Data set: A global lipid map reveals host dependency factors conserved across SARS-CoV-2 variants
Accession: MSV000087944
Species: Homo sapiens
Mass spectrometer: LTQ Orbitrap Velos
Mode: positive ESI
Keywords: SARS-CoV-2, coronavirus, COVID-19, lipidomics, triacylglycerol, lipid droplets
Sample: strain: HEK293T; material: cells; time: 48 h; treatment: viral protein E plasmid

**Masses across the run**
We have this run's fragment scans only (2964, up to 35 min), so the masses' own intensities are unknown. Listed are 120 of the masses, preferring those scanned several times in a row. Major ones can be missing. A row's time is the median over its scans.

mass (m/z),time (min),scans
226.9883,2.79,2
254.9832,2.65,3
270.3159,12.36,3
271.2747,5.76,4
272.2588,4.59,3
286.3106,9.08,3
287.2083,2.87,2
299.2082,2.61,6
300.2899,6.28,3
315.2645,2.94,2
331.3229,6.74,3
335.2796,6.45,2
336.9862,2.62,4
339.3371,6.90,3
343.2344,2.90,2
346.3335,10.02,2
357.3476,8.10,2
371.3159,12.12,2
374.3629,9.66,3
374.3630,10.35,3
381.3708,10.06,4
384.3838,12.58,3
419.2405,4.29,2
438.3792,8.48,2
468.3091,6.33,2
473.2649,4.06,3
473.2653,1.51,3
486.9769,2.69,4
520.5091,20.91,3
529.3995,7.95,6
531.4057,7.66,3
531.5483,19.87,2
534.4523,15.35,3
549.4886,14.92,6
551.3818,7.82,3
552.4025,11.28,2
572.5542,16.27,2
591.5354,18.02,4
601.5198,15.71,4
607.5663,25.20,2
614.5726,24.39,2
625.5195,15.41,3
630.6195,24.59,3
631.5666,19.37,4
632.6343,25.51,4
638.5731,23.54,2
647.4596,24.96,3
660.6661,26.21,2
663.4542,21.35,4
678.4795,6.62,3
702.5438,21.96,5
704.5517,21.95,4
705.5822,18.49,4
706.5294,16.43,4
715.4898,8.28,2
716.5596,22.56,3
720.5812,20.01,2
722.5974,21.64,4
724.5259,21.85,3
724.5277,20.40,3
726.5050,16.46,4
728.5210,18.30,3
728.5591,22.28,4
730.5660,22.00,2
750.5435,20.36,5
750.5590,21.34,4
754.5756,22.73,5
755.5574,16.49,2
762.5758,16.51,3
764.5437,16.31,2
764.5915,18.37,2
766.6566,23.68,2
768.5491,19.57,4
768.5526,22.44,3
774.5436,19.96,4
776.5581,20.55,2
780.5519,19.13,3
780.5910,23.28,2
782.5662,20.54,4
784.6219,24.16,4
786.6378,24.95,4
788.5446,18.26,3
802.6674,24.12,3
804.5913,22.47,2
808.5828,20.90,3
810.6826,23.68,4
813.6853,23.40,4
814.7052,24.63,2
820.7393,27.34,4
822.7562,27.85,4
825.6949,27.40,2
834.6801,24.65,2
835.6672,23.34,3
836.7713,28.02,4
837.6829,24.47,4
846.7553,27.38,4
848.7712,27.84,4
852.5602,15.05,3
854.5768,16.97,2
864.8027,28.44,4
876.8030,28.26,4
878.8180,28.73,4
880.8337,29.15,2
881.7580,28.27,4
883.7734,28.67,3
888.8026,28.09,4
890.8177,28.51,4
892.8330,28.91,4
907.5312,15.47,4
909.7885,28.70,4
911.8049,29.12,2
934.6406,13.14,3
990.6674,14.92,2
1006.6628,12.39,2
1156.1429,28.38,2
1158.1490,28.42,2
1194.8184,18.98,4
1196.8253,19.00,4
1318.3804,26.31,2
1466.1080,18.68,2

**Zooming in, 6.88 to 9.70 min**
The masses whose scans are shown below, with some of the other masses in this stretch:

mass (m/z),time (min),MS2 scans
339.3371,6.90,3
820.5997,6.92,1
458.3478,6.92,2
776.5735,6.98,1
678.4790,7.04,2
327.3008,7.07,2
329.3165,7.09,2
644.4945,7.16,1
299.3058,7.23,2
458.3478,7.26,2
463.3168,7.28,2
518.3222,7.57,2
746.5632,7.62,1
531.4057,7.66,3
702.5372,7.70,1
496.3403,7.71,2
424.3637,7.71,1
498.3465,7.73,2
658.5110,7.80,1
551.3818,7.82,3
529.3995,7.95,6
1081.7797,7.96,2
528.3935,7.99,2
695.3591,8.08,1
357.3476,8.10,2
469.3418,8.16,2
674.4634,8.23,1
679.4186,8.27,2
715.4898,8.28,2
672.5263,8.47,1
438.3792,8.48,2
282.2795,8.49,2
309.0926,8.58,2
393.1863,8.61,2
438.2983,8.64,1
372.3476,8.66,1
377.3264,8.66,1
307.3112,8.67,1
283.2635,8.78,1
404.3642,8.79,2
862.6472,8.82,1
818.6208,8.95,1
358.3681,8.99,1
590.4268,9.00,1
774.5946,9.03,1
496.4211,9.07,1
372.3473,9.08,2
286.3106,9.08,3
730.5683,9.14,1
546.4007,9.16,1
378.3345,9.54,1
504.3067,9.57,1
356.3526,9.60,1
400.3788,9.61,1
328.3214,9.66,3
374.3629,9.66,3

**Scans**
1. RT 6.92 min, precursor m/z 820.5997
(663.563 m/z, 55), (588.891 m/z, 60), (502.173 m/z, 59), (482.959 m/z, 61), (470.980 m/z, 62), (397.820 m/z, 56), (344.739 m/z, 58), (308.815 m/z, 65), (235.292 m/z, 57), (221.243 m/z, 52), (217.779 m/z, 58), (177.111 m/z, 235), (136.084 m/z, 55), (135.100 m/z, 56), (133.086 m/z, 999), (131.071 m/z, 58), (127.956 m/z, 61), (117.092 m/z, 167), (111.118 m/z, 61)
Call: Fragments with one fitting formula: 133.086 C6H13O3+, 131.071 C6H11O3+, 117.092 C6H13O2+. Commonly read as 133.086 (polyethylene glycol unit), though other structures fit.

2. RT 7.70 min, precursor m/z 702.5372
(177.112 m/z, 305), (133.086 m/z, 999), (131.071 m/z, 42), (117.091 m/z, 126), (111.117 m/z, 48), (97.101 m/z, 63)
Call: Likely formula C35H72O12 ([M+NH4]+, ion C35H76NO12+). Confidence 0.97. Likely class: Organooxygen compounds.
Structure candidates for C35H72O12 [M+NH4]+, most likely first: CCCCCCCCCCCCCOCCOCCOCCOCCOCCOCCOCCOCCOCCOCCOCCO (26%); CC(C)CCCCCCCCCCOCCOCCOCCOCCOCCOCCOCCOCCOCCOCCOCCO (11%); something else (63%)
Assigned peaks: m/z 97.101 C7H13+; m/z 111.117 C8H15+; m/z 117.091 C6H13O2+; m/z 131.071 C6H11O3+; m/z 133.086 C6H13O3+; m/z 177.112 C8H17O4+

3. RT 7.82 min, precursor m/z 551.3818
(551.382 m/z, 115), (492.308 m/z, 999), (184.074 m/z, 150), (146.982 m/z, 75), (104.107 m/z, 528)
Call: The ion is C32H52N2NaO4+. Another ion of the same compound would help confirm this. Confidence 0.94.
Assigned peaks: m/z 104.107 C5H14NO+; m/z 492.308 C29H43NNaO4+; m/z 551.382 C32H52N2NaO4+ precursor

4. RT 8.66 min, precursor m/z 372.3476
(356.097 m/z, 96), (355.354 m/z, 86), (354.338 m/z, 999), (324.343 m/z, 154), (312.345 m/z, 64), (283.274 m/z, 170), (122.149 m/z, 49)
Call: The ion is C22H46NO3+. Confidence 0.95.
Assigned peaks: m/z 354.338 C22H44NO2+

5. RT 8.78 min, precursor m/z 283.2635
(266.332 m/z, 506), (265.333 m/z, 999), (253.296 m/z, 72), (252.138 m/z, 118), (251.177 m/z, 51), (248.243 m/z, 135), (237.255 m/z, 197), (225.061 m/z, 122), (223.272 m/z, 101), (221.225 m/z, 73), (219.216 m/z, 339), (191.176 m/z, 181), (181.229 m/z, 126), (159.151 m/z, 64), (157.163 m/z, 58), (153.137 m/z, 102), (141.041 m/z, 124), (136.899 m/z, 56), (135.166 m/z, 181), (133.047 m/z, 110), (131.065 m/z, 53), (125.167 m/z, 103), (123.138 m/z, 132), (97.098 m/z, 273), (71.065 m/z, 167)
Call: Best ion formula, uncertain: C18H35O2+. Some main peaks are unassigned, so the spectrum may be mixed.

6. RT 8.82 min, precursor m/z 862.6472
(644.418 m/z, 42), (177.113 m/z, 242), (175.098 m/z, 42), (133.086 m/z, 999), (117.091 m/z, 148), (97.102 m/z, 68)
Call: Fragments with one fitting formula: 133.086 C6H13O3+, 117.091 C6H13O2+, 97.102 C7H13+. Commonly read as 133.086 (polyethylene glycol unit), though other structures fit.

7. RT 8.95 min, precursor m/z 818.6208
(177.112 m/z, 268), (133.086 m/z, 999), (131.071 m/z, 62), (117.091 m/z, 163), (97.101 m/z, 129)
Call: Likely formula C41H84O14 ([M+NH4]+, ion C41H88NO14+). Confidence 0.83.
Structure candidates for C41H84O14 [M+NH4]+, most likely first: CCCCCCCCCCCCCCCOCCOCCOCCOCCOCCOCCOCCOCCOCCOCCOCCOCCOCCO (43%); something else (57%)
Assigned peaks: m/z 97.101 C7H13+; m/z 117.091 C6H13O2+; m/z 133.086 C6H13O3+; m/z 177.112 C8H17O4+

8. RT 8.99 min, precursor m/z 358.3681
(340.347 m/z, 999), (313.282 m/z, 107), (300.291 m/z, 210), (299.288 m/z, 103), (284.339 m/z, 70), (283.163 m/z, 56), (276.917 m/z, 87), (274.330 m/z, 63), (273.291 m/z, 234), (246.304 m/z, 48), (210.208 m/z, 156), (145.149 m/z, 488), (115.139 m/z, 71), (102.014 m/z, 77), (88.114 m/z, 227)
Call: The ion is C22H48NO2+.

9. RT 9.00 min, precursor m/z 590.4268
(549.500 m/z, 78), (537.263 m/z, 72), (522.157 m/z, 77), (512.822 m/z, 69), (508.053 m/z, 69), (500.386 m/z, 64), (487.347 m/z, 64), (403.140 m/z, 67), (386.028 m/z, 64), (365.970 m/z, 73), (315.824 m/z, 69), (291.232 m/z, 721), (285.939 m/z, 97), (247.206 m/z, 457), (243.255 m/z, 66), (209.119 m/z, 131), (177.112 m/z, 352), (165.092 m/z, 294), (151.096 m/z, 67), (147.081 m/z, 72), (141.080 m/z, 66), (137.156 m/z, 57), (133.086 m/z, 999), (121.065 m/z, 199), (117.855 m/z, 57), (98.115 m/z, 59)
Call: [M+NH4]+ of C31H56O9; a weak lead is CCCCCCCCCc1ccc(OCCOCCOCCOCCOCCOCCOCCOCCO)cc1 or something close to it. Confidence 0.52.
Structure candidates for C31H56O9 [M+NH4]+, most likely first: CCCCCCCCCc1ccc(OCCOCCOCCOCCOCCOCCOCCOCCO)cc1 (33%); CCC(C)CCC(CC)c1ccc(OCCOCCOCCOCCOCCOCCOCCOCCO)cc1 (4%); CCCCCCC(C)(C)c1ccc(OCCOCCOCCOCCOCCOCCOCCOCCO)cc1 (4%); CCCCC(CCCC)c1ccc(OCCOCCOCCOCCOCCOCCOCCOCCO)cc1 (3%); something else (56%)
Assigned peaks: m/z 121.065 C8H9O+; m/z 147.081 C10H11O+; m/z 151.096 C6H15O4+; m/z 165.092 C10H13O2+; m/z 209.119 C15H15N+•; m/z 247.206 C17H27O+; m/z 291.232 C19H31O2+

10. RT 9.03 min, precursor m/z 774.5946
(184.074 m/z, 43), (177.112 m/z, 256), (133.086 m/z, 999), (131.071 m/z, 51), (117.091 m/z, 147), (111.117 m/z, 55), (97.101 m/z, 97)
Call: Likely formula C39H80O13 ([M+NH4]+, ion C39H84NO13+). Confidence 0.96.
Structure candidates for C39H80O13 [M+NH4]+, most likely first: CCCCCCCCCCCCCCCOCCOCCOCCOCCOCCOCCOCCOCCOCCOCCOCCOCCO (48%); something else (52%)
Assigned peaks: m/z 97.101 C7H13+; m/z 111.117 C8H15+; m/z 117.091 C6H13O2+; m/z 131.071 C6H11O3+; m/z 133.086 C6H13O3+; m/z 177.112 C8H17O4+

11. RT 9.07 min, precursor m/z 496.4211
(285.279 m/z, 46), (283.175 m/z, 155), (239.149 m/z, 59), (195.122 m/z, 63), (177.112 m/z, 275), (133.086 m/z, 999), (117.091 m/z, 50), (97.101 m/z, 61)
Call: [M+NH4]+ of C26H54O7; a weak lead is 3,6,9,12,15,18-Hexaoxadotriacontan-1-ol, CCCCCCCCCCCCCCOCCOCCOCCOCCOCCOCCO or something close to it. Confidence 0.50. Likely class: Organooxygen compounds.
Structure candidates for C26H54O7 [M+NH4]+, most likely first: 3,6,9,12,15,18-Hexaoxadotriacontan-1-ol, CCCCCCCCCCCCCCOCCOCCOCCOCCOCCOCCO (41%); CCCCCCCCCCCCC(C)OCCOCCOCCOCCOCCOCCO (in silico) (7%); something else (52%)
Assigned peaks: m/z 97.101 C7H13+; m/z 117.091 C6H13O2+; m/z 195.122 C8H19O5+; m/z 239.149 C10H23O6+; m/z 283.175 C12H27O7+

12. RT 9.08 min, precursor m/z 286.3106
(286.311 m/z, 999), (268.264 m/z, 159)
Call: Best ion formula, uncertain: C18H40NO+. This scan alone may not settle the call.

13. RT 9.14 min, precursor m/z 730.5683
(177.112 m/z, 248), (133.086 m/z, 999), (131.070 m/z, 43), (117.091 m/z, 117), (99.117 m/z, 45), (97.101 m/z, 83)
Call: Likely formula C37H76O12 ([M+NH4]+, ion C37H80NO12+). Confidence 0.91.
Structure candidates for C37H76O12 [M+NH4]+, most likely first: CCCCCCCCCCCCCCCOCCOCCOCCOCCOCCOCCOCCOCCOCCOCCOCCO (51%); something else (49%)
Assigned peaks: m/z 97.101 C7H13+; m/z 99.117 C7H15+; m/z 117.091 C6H13O2+; m/z 131.070 C6H11O3+; m/z 133.086 C6H13O3+; m/z 177.112 C8H17O4+

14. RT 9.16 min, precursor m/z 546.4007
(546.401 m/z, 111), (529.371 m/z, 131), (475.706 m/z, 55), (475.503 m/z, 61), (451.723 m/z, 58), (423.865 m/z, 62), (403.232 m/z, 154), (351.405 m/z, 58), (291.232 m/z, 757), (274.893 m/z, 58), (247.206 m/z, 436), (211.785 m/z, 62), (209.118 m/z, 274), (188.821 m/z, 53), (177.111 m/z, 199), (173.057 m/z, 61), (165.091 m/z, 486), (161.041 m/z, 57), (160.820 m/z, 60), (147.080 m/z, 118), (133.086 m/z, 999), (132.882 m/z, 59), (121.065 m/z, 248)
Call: [M+NH4]+ of C29H52O8; a weak lead is CCCCCCCCCc1ccc(OCCOCCOCCOCCOCCOCCOCCO)cc1 or something close to it. Confidence 0.51.
Structure candidates for C29H52O8 [M+NH4]+, most likely first: CCCCCCCCCc1ccc(OCCOCCOCCOCCOCCOCCOCCO)cc1 (21%); CCCCCCC(C)(C)c1ccc(OCCOCCOCCOCCOCCOCCOCCO)cc1 (17%); something else (62%)
Assigned peaks: m/z 121.065 C8H9O+; m/z 147.080 C10H11O+; m/z 165.091 C10H13O2+; m/z 209.118 C12H17O3+; m/z 247.206 C17H27O+; m/z 291.232 C19H31O2+; m/z 403.232 C20H35O8+; m/z 546.401 C29H56NO8+ precursor

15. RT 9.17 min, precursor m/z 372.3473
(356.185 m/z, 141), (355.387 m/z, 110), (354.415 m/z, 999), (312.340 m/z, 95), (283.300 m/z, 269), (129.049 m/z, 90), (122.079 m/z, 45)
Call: Best ion formula, uncertain: C22H46NO3+. Some main peaks are unassigned, so the spectrum may be mixed.

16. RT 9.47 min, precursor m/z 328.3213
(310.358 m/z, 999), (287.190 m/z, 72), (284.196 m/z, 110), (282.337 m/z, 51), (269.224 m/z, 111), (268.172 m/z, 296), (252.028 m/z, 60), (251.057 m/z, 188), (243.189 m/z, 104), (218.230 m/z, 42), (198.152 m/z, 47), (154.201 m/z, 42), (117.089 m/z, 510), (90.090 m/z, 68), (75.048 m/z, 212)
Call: Best ion formula, uncertain: C20H42NO2+. Some main peaks are unassigned, so the spectrum may be mixed.

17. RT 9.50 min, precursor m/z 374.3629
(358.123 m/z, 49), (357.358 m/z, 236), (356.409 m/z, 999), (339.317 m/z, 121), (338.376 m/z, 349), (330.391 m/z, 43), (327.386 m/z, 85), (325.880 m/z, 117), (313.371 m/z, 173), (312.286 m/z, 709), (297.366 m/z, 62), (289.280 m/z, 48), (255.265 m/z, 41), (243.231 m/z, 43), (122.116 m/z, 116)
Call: Best ion formula, uncertain: C22H48NO3+. Another ion of the same compound would help confirm this. Some main peaks are unassigned, so the spectrum may be mixed.

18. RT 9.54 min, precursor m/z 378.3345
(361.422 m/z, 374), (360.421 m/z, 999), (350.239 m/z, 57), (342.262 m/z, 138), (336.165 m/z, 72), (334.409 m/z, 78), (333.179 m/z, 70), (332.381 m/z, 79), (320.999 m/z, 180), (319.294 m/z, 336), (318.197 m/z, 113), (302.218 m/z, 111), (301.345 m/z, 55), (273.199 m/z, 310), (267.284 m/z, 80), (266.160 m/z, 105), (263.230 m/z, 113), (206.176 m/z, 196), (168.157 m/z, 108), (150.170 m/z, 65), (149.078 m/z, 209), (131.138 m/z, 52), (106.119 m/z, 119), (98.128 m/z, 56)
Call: Best ion formula, uncertain: C22H45NNaO2+. Another ion of the same compound would help confirm this. Some main peaks are unassigned, so the spectrum may be mixed.

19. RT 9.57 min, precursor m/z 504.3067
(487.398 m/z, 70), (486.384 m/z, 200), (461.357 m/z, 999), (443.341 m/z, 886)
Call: Best ion formula, uncertain: C23H48NNaO7P+. This scan alone may not settle the call. Some main peaks are unassigned, so the spectrum may be mixed.

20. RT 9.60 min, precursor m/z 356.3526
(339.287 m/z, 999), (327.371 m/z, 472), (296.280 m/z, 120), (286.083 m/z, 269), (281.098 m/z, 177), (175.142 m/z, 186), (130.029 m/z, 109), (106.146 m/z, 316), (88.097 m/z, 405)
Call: Best ion formula, uncertain: C22H46NO2+. Some main peaks are unassigned, so the spectrum may be mixed.

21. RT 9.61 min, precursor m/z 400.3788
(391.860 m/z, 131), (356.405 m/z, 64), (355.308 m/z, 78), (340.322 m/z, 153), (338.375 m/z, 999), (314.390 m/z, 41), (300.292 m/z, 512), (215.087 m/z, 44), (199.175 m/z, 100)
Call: The ion is C24H50NO3+.

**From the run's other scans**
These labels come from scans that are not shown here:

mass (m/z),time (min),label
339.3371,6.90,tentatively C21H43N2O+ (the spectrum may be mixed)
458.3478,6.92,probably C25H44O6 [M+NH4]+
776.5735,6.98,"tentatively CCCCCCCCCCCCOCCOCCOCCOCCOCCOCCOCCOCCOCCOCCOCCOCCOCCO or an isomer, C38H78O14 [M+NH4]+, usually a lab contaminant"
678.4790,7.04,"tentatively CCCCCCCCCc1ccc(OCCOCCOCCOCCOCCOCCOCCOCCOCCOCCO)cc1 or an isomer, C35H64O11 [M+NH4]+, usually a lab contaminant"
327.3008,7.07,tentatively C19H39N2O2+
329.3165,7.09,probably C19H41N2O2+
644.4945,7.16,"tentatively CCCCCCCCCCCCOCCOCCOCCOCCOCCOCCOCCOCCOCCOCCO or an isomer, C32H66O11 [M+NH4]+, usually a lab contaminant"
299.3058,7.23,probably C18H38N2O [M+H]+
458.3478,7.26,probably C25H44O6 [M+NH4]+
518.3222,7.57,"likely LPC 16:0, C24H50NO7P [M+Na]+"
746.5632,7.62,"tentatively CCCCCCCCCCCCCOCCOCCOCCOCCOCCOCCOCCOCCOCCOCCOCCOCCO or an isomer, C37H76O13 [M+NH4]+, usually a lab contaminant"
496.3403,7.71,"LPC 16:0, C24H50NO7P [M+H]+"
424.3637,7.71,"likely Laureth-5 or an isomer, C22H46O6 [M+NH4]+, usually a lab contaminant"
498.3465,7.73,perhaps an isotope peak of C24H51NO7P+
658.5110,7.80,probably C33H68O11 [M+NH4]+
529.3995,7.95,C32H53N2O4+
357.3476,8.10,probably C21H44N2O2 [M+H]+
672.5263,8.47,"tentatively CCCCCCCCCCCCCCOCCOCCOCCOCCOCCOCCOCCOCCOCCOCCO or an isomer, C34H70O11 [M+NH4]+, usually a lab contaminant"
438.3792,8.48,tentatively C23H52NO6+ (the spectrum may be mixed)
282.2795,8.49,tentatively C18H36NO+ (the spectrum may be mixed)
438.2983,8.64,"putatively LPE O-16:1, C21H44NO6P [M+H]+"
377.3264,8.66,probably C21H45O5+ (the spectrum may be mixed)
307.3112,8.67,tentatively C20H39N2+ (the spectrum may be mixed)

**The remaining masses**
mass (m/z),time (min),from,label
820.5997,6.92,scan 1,unknown
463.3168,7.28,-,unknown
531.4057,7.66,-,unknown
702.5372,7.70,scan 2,probably C35H72O12 [M+NH4]+
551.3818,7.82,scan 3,probably C32H52N2NaO4+
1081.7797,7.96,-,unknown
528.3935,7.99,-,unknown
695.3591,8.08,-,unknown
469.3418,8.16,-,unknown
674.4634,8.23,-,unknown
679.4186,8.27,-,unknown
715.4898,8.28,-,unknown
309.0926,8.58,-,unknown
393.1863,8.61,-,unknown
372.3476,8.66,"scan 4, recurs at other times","C22H46NO3+ (perhaps background, or a peak's tail)"
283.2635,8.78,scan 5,tentatively C18H35O2+ (the spectrum may be mixed)
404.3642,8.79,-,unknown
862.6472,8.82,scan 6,unknown
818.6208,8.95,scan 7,probably C41H84O14 [M+NH4]+
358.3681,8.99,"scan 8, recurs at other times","probably C22H48NO2+ (perhaps background, or a peak's tail)"
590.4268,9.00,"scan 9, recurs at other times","tentatively CCCCCCCCCc1ccc(OCCOCCOCCOCCOCCOCCOCCOCCO)cc1 or an isomer, C31H56O9 [M+NH4]+, usually a lab contaminant (perhaps background, or a peak's tail)"
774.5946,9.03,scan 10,probably C39H80O13 [M+NH4]+
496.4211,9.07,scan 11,"tentatively 3,6,9,12,15,18-Hexaoxadotriacontan-1-ol or an isomer, C26H54O7 [M+NH4]+, usually a lab contaminant"
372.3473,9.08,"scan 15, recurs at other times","tentatively C22H46NO3+ (the spectrum may be mixed) (perhaps background, or a peak's tail)"
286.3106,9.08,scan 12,tentatively C18H40NO+
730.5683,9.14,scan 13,probably C37H76O12 [M+NH4]+
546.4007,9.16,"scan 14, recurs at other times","tentatively CCCCCCCCCc1ccc(OCCOCCOCCOCCOCCOCCOCCO)cc1 or an isomer, C29H52O8 [M+NH4]+, usually a lab contaminant (perhaps background, or a peak's tail)"
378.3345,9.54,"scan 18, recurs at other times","tentatively C22H45NNaO2+ (the spectrum may be mixed) (perhaps background, or a peak's tail)"
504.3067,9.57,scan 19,tentatively C23H48NNaO7P+ (the spectrum may be mixed)
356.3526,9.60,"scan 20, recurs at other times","tentatively C22H46NO2+ (the spectrum may be mixed) (perhaps background, or a peak's tail)"
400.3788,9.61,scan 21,probably C24H50NO3+
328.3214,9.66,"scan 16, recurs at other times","tentatively C20H42NO2+ (the spectrum may be mixed) (perhaps background, or a peak's tail)"
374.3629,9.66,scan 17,tentatively C22H48NO3+ (the spectrum may be mixed)